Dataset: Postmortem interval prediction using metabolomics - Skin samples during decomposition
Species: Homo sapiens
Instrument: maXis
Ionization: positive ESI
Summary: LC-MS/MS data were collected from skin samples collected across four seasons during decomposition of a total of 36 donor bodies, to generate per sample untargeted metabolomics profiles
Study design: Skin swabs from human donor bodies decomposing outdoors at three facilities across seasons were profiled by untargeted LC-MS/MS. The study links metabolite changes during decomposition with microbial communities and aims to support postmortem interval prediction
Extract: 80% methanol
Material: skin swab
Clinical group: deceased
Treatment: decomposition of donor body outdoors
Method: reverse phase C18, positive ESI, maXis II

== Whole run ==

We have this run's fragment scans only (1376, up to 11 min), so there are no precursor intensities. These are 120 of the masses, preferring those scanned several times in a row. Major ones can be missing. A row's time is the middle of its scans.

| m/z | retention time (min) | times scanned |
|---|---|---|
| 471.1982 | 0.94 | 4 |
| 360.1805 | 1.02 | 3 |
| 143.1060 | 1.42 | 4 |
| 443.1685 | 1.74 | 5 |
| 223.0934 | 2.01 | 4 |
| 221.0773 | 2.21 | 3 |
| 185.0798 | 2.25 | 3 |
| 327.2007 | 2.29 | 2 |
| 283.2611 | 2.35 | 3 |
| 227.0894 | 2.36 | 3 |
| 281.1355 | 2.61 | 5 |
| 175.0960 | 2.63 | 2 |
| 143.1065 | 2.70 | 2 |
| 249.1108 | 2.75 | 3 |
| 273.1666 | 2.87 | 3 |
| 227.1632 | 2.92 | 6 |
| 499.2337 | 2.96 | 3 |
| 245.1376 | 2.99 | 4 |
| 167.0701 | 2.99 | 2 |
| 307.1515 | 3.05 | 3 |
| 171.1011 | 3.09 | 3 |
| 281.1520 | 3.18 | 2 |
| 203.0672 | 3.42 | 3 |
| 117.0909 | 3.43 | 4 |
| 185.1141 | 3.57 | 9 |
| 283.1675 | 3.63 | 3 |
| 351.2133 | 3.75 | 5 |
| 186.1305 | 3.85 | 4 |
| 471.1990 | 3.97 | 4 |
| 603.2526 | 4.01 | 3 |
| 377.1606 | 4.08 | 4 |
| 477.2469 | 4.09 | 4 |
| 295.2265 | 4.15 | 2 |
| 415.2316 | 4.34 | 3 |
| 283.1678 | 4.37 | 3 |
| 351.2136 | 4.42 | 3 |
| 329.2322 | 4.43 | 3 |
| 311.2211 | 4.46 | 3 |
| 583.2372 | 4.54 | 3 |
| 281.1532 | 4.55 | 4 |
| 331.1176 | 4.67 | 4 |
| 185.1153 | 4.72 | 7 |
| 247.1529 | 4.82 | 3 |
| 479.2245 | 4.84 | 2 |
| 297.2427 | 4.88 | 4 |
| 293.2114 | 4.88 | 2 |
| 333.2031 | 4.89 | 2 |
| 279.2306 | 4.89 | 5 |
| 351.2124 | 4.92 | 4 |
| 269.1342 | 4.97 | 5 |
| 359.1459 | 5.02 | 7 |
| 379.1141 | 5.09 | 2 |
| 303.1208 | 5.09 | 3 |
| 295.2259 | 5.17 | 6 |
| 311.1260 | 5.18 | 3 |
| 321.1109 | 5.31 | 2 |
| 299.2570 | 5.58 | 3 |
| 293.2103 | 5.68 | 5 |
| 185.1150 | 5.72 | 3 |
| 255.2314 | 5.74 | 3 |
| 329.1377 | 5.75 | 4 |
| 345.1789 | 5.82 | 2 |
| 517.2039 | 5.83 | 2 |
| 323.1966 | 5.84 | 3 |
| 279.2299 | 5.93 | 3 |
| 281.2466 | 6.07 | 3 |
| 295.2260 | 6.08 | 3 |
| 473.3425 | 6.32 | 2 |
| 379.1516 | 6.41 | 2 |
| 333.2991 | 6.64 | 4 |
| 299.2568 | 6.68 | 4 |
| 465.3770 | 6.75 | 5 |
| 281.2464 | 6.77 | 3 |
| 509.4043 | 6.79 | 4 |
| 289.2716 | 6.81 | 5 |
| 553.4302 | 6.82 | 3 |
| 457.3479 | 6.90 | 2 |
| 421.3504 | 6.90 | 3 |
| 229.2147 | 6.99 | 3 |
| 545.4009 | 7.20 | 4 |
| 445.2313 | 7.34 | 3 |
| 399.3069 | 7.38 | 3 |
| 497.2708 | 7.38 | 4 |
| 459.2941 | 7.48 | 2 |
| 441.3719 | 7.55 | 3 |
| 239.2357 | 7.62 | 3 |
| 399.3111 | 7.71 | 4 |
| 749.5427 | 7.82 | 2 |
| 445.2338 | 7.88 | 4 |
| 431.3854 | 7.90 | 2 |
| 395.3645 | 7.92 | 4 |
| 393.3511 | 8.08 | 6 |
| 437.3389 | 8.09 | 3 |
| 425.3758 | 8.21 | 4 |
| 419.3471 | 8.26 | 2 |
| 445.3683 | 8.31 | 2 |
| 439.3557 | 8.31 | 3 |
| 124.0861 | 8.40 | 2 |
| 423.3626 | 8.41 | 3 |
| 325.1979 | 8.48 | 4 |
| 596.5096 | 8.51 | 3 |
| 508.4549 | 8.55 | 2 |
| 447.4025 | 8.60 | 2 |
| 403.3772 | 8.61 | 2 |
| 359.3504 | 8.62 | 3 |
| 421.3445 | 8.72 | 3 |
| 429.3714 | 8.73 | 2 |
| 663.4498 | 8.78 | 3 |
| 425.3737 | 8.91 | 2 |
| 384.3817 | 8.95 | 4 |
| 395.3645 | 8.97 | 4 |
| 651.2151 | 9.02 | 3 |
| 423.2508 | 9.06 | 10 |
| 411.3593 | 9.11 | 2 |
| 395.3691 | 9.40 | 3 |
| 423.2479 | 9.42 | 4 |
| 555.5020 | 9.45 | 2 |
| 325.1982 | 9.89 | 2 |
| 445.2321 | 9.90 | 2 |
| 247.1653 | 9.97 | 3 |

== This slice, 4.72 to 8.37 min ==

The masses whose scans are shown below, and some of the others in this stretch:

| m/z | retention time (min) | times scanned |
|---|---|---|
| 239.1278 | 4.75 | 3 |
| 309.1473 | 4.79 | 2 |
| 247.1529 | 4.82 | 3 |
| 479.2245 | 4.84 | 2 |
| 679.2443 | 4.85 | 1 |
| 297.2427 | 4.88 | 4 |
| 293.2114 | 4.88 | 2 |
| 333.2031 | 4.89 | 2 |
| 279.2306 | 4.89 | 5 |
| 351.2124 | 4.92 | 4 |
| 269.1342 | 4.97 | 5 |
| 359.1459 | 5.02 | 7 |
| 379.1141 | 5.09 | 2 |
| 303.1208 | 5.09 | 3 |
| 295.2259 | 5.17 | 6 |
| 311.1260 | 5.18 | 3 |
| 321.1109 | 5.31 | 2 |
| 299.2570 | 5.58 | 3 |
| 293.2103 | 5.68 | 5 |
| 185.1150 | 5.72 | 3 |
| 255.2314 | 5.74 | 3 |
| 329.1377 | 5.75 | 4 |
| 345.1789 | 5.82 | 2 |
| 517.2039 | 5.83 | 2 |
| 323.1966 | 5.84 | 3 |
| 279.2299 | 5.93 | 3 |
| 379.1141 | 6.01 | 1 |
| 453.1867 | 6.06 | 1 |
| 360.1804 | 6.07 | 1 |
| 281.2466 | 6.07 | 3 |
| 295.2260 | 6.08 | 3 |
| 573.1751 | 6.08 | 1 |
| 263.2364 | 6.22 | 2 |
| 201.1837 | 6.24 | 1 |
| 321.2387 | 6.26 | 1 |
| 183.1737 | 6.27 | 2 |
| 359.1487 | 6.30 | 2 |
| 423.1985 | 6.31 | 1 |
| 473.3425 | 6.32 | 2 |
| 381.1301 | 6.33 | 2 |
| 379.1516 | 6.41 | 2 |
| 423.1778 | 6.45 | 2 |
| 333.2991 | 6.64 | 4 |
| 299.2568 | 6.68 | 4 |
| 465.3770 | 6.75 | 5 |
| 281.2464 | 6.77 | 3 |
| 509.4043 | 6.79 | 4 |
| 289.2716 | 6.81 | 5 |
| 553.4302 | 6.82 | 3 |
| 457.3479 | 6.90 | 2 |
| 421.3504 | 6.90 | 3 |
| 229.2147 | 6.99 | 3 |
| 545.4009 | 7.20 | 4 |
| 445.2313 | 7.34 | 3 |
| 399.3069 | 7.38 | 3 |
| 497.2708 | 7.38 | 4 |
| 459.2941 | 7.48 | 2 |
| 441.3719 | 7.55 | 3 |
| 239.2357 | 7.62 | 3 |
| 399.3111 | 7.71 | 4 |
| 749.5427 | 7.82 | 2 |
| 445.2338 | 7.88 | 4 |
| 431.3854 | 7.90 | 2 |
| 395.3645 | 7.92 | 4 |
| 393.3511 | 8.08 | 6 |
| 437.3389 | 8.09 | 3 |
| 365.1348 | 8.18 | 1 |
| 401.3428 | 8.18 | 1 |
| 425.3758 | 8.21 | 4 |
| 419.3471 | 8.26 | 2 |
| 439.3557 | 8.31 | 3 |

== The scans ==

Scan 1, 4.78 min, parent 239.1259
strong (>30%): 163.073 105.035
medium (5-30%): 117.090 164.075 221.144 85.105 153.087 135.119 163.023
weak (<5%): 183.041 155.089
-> Ion formula C13H19O4+; adduct and structure open. A better scan would help confirm this. Much of the strong signal is not assigned to this ion.

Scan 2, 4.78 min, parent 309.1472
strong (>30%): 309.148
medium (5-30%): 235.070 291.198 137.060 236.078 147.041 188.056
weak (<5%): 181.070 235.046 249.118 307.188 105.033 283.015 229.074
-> Ion formula probably C15H21N2O5+. The call may need more than this one scan. (p = 0.68).
Fragment ions:
  309.148: precursor
  235.070: C11H11N2O4+ (C4H10O lost)
  188.056: C7H10NO5+ (C8H11N lost)
  147.041: C4H7N2O4+ (C11H14O lost)
  137.060: C8H9O2+ (C7H12N2O3 lost)
  105.033: C7H5O+

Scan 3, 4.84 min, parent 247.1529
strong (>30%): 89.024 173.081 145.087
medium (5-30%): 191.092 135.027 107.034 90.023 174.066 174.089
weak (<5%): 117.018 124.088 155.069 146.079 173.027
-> Likely dibutyl (s)-malate, CCCCOC(=O)CC(O)C(=O)OCCCC (C12H22O5, [M+H]+). (p = 0.73).
Fragment ions:
  191.092: C8H15O5+ (C4H8 lost)
  173.081: C8H13O4+ (C4H10O lost)
  145.087: C7H13O3+ (C5H10O2 lost)
  117.018: C4H5O4+ (C8H18O lost)
  107.034: C3H7O4+ (C9H16O lost)
  89.024: C3H5O3+ (C9H18O2 lost)
Ranked candidates for C12H22O5 [M+H]+:
  dibutyl (s)-malate, CCCCOC(=O)CC(O)C(=O)OCCCC (73%)
  not listed (27%)

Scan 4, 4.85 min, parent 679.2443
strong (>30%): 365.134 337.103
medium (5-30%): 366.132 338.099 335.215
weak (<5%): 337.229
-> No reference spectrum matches. Formula: undetermined.

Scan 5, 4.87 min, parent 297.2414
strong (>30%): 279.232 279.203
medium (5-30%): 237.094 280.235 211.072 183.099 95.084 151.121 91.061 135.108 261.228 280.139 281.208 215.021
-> Ion formula probably C18H33O3+. (p = 0.84).
Fragment ions:
  281.208: C17H29O3+ (CH4 lost)
  279.232: C18H31O2+ (H2O lost)
  95.084: C7H11+

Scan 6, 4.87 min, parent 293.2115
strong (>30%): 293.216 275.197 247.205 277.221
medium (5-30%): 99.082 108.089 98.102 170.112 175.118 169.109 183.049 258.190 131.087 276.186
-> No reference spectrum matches. Formula: undetermined. Mass differences fit NH3 to 276.186, CH2O2 to 247.205.

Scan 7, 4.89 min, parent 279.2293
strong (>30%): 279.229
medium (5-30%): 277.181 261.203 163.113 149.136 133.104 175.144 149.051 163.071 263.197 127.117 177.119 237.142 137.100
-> Ion formula C18H31O2+; adduct and structure open. A better scan would help confirm this. Much of the strong signal is not assigned to this ion.

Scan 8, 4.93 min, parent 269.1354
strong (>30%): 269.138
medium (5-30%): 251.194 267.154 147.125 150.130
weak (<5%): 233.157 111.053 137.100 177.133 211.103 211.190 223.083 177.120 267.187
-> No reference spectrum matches. Formula: undetermined. By mass alone: 147.125 C5H15N4O+.

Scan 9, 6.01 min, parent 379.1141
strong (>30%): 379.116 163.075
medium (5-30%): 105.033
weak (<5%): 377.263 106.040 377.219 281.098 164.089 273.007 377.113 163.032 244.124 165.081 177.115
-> Ion formula probably C20H20NaO6+. A better scan would help confirm this. (p = 0.70).
Fragment ions:
  379.116: precursor
  163.075: C10H11O2+

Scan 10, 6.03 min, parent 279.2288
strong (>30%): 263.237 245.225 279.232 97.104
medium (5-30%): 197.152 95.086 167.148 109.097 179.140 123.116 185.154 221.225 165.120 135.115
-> Ion formula C18H31O2+; adduct and structure open. A better scan would help confirm this.

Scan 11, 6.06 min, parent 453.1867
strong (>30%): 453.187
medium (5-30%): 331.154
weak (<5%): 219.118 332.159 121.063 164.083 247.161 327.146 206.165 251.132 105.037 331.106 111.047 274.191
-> Ion formula probably C24H30NaO7+. (p = 0.60).
Fragment ions:
  453.187: precursor
  327.146: C16H23O7+ (C8H7Na lost)
  219.118: C17H15+

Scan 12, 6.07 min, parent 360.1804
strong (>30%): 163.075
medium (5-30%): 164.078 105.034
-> [M+NH4]+ of C20H22O5; best candidate, uncertain: Di(propylene glycol) dibenzoate, CC(COCC(C)OC(=O)c1ccccc1)OC(=O)c1ccccc1. (p = 0.63).
Fragment ions:
  163.075: C10H11O2+ (C10H15NO3 lost)
  105.034: C7H5O+
Ranked candidates for C20H22O5 [M+NH4]+:
  Di(propylene glycol) dibenzoate, CC(COCC(C)OC(=O)c1ccccc1)OC(=O)c1ccccc1 (63%)
  2-(2-benzoyloxypropoxy)propyl benzoate, CC(COC(=O)c1ccccc1)OCC(C)OC(=O)c1ccccc1 (14%)
  2-(1-benzoyloxypropan-2-yloxy)propyl benzoate, CC(COC(=O)c1ccccc1)OC(C)COC(=O)c1ccccc1 (6%)
  3-(3-benzoyloxypropoxy)propyl benzoate, O=C(OCCCOCCCOC(=O)c1ccccc1)c1ccccc1 (4%)
  not listed (13%)

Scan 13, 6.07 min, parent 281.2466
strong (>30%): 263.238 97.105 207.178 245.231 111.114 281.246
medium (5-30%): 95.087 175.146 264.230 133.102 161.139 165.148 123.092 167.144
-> Ion formula C18H33O2+; adduct and structure open. Much of the strong signal is not assigned to this ion.

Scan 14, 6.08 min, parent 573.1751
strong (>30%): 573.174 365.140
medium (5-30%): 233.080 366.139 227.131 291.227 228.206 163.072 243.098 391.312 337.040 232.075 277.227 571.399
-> C30H30NaO10+; most likely C30H30O10 as [M+Na]+. No structure assigned. A better scan would help confirm this. (p = 0.70).
Fragment ions:
  573.174: precursor
  243.098: C13H16NaO3+
  163.072: C8H12NaO2+
Ranked candidates for C30H30O10 [M+Na]+:
  O=C(OCCOCCOC(=O)c1ccccc1C(=O)OCCOCCOC(=O)c1ccccc1)c1ccccc1 (in silico) (13%)
  not listed (87%)

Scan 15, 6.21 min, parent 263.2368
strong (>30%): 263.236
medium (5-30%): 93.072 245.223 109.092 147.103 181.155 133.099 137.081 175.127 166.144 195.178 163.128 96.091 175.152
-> Ion formula probably C18H31O+.

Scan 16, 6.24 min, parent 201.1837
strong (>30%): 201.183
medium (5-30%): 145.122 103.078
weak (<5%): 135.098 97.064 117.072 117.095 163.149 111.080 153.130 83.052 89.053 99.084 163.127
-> Ion formula probably C12H25O2+.

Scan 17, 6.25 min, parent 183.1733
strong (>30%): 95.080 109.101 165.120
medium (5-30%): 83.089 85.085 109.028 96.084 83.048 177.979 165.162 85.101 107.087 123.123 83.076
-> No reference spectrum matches. Formula: undetermined. Mass differences fit H2O to 165.162. By mass alone: 85.101 C6H13+.

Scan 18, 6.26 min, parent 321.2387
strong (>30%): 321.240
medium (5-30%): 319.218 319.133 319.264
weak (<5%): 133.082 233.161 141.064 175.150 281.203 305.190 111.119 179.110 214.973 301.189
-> Ion formula probably C20H33O3+. A better scan would help confirm this.

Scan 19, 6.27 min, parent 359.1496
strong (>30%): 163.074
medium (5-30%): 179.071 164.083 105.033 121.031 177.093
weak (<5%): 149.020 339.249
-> C20H23O6+; most likely C20H22O6 as [M+H]+. No structure assigned. A better scan would help confirm this. (p = 0.89).
Fragment ions:
  179.071: C10H11O3+ (C10H12O3 lost)
  163.074: C10H11O2+ (C10H12O4 lost)
  105.033: C7H5O+

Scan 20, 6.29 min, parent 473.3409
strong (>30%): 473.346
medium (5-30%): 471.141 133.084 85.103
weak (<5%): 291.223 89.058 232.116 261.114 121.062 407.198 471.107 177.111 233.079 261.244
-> Ion formula probably C26H49O7+. A better scan would help confirm this.

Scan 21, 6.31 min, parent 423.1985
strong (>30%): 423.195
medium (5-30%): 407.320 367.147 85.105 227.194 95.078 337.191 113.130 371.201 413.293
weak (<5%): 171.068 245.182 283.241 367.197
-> Ion formula C20H32NaO8+; adduct and structure open. Another ion of the same compound would help confirm this.

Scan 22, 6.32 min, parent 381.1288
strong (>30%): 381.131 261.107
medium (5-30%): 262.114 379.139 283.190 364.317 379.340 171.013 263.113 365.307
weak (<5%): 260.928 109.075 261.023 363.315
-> Appears at about the same time as scan 19, and together they fit one molecule, C20H22O6, as [M+H]+ there and [M+Na]+ here. The ion is then C20H22NaO6+.
Fragment ions:
  381.131: precursor
  261.107: C13H18NaO4+ (C7H4O2 lost)

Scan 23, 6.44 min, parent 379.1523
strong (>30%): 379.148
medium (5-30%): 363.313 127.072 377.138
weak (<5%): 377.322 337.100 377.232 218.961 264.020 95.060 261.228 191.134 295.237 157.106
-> Ion formula probably C21H24NaO5+. Another ion of the same compound would help confirm this.

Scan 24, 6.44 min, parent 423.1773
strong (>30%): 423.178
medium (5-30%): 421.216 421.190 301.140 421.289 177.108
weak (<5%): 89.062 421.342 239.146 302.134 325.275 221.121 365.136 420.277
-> Ion formula probably C23H28NaO6+. A better scan would help confirm this.

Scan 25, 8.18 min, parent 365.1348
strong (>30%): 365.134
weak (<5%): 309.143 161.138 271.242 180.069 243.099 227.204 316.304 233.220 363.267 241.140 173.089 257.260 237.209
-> Ion formula probably C20H22NaO5+. Another ion of the same compound would help confirm this.

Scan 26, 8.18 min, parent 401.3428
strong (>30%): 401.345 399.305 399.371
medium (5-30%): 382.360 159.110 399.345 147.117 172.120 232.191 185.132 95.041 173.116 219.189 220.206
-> Ion formula probably C27H45O2+. A better scan would help confirm this. Much of the strong signal is not assigned to this ion.

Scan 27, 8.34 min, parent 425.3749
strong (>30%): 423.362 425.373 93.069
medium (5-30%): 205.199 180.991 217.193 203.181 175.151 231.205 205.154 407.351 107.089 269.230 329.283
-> Ion formula probably C30H49O+. Much of the strong signal is not assigned to this ion.

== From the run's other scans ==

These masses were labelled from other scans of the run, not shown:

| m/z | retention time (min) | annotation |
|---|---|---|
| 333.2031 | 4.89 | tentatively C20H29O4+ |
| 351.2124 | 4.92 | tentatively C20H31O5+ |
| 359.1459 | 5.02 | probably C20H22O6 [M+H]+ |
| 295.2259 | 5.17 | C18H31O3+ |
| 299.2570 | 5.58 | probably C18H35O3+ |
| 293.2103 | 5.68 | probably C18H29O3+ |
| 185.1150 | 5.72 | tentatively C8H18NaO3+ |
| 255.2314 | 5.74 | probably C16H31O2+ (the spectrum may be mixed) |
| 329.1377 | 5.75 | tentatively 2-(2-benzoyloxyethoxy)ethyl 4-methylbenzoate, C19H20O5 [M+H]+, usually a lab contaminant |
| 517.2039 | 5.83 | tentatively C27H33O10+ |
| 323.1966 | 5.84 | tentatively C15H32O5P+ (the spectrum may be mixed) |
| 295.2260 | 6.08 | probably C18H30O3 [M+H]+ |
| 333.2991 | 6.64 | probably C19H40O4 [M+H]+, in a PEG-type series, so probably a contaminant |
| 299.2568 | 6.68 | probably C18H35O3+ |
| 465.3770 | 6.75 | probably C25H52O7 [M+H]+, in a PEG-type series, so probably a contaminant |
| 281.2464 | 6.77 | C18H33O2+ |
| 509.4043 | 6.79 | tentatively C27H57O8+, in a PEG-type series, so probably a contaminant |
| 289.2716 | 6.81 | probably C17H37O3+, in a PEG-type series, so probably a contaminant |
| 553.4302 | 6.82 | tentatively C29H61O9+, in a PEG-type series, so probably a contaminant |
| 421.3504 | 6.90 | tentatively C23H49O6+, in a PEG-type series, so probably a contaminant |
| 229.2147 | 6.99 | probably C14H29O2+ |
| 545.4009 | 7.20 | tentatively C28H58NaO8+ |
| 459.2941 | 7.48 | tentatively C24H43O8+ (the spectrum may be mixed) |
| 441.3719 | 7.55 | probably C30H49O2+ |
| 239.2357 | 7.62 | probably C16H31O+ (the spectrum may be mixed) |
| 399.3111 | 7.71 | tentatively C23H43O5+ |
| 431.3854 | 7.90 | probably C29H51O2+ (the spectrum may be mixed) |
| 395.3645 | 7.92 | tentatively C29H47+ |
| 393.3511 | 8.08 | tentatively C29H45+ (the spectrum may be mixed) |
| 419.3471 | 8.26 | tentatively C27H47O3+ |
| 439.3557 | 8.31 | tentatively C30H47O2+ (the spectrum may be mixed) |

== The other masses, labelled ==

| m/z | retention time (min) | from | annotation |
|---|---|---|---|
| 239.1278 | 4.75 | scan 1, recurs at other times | probably C13H19O4+ (the spectrum may be mixed) (perhaps background, or a peak's tail) |
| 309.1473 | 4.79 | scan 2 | tentatively C15H21N2O5+ |
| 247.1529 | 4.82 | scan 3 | likely dibutyl (s)-malate, C12H22O5 [M+H]+, usually a lab contaminant |
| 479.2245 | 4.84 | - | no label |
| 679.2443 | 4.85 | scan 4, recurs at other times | no label (perhaps background, or a peak's tail) |
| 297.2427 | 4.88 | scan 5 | tentatively C18H33O3+ |
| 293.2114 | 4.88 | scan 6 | no label |
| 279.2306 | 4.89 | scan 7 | probably C18H31O2+ (the spectrum may be mixed) |
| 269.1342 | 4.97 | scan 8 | no label |
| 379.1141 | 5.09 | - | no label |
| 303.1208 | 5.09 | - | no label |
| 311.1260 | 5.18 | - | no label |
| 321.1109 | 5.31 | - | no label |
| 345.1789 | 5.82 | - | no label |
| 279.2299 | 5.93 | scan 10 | probably C18H31O2+ |
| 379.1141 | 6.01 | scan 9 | tentatively C20H20NaO6+ |
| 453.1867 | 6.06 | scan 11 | tentatively C24H30NaO7+ |
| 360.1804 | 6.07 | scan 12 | tentatively Di(propylene glycol) dibenzoate, C20H22O5 [M+NH4]+, usually a lab contaminant |
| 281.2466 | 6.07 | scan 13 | probably C18H33O2+ (the spectrum may be mixed) |
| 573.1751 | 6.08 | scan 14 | probably C30H30O10 [M+Na]+ |
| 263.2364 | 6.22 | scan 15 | tentatively C18H31O+ |
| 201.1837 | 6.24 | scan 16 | tentatively C12H25O2+ |
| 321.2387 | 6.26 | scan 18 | tentatively C20H33O3+ |
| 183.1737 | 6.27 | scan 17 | no label |
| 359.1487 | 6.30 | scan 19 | probably C20H22O6 [M+H]+ |
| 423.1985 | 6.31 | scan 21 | probably C20H32NaO8+ |
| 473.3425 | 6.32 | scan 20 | tentatively C26H49O7+ |
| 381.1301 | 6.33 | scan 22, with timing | probably [M+Na]+ of the molecule that gives 359.1487 (C20H22O6) |
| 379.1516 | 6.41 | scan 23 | tentatively C21H24NaO5+ |
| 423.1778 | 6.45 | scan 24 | tentatively C23H28NaO6+ |
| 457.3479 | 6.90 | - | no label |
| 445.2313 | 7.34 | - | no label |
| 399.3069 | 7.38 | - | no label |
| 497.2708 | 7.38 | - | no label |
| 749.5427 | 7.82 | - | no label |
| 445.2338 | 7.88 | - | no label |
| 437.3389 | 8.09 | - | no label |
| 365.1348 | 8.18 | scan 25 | tentatively C20H22NaO5+ |
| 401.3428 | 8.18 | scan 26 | tentatively C27H45O2+ (the spectrum may be mixed) |
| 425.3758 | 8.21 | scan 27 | tentatively C30H49O+ (the spectrum may be mixed) |

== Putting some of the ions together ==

- At 6.30 min, 2 masses probably come from one molecule, C20H22O6: 359.1487 [M+H]+ and 381.1301 [M+Na]+.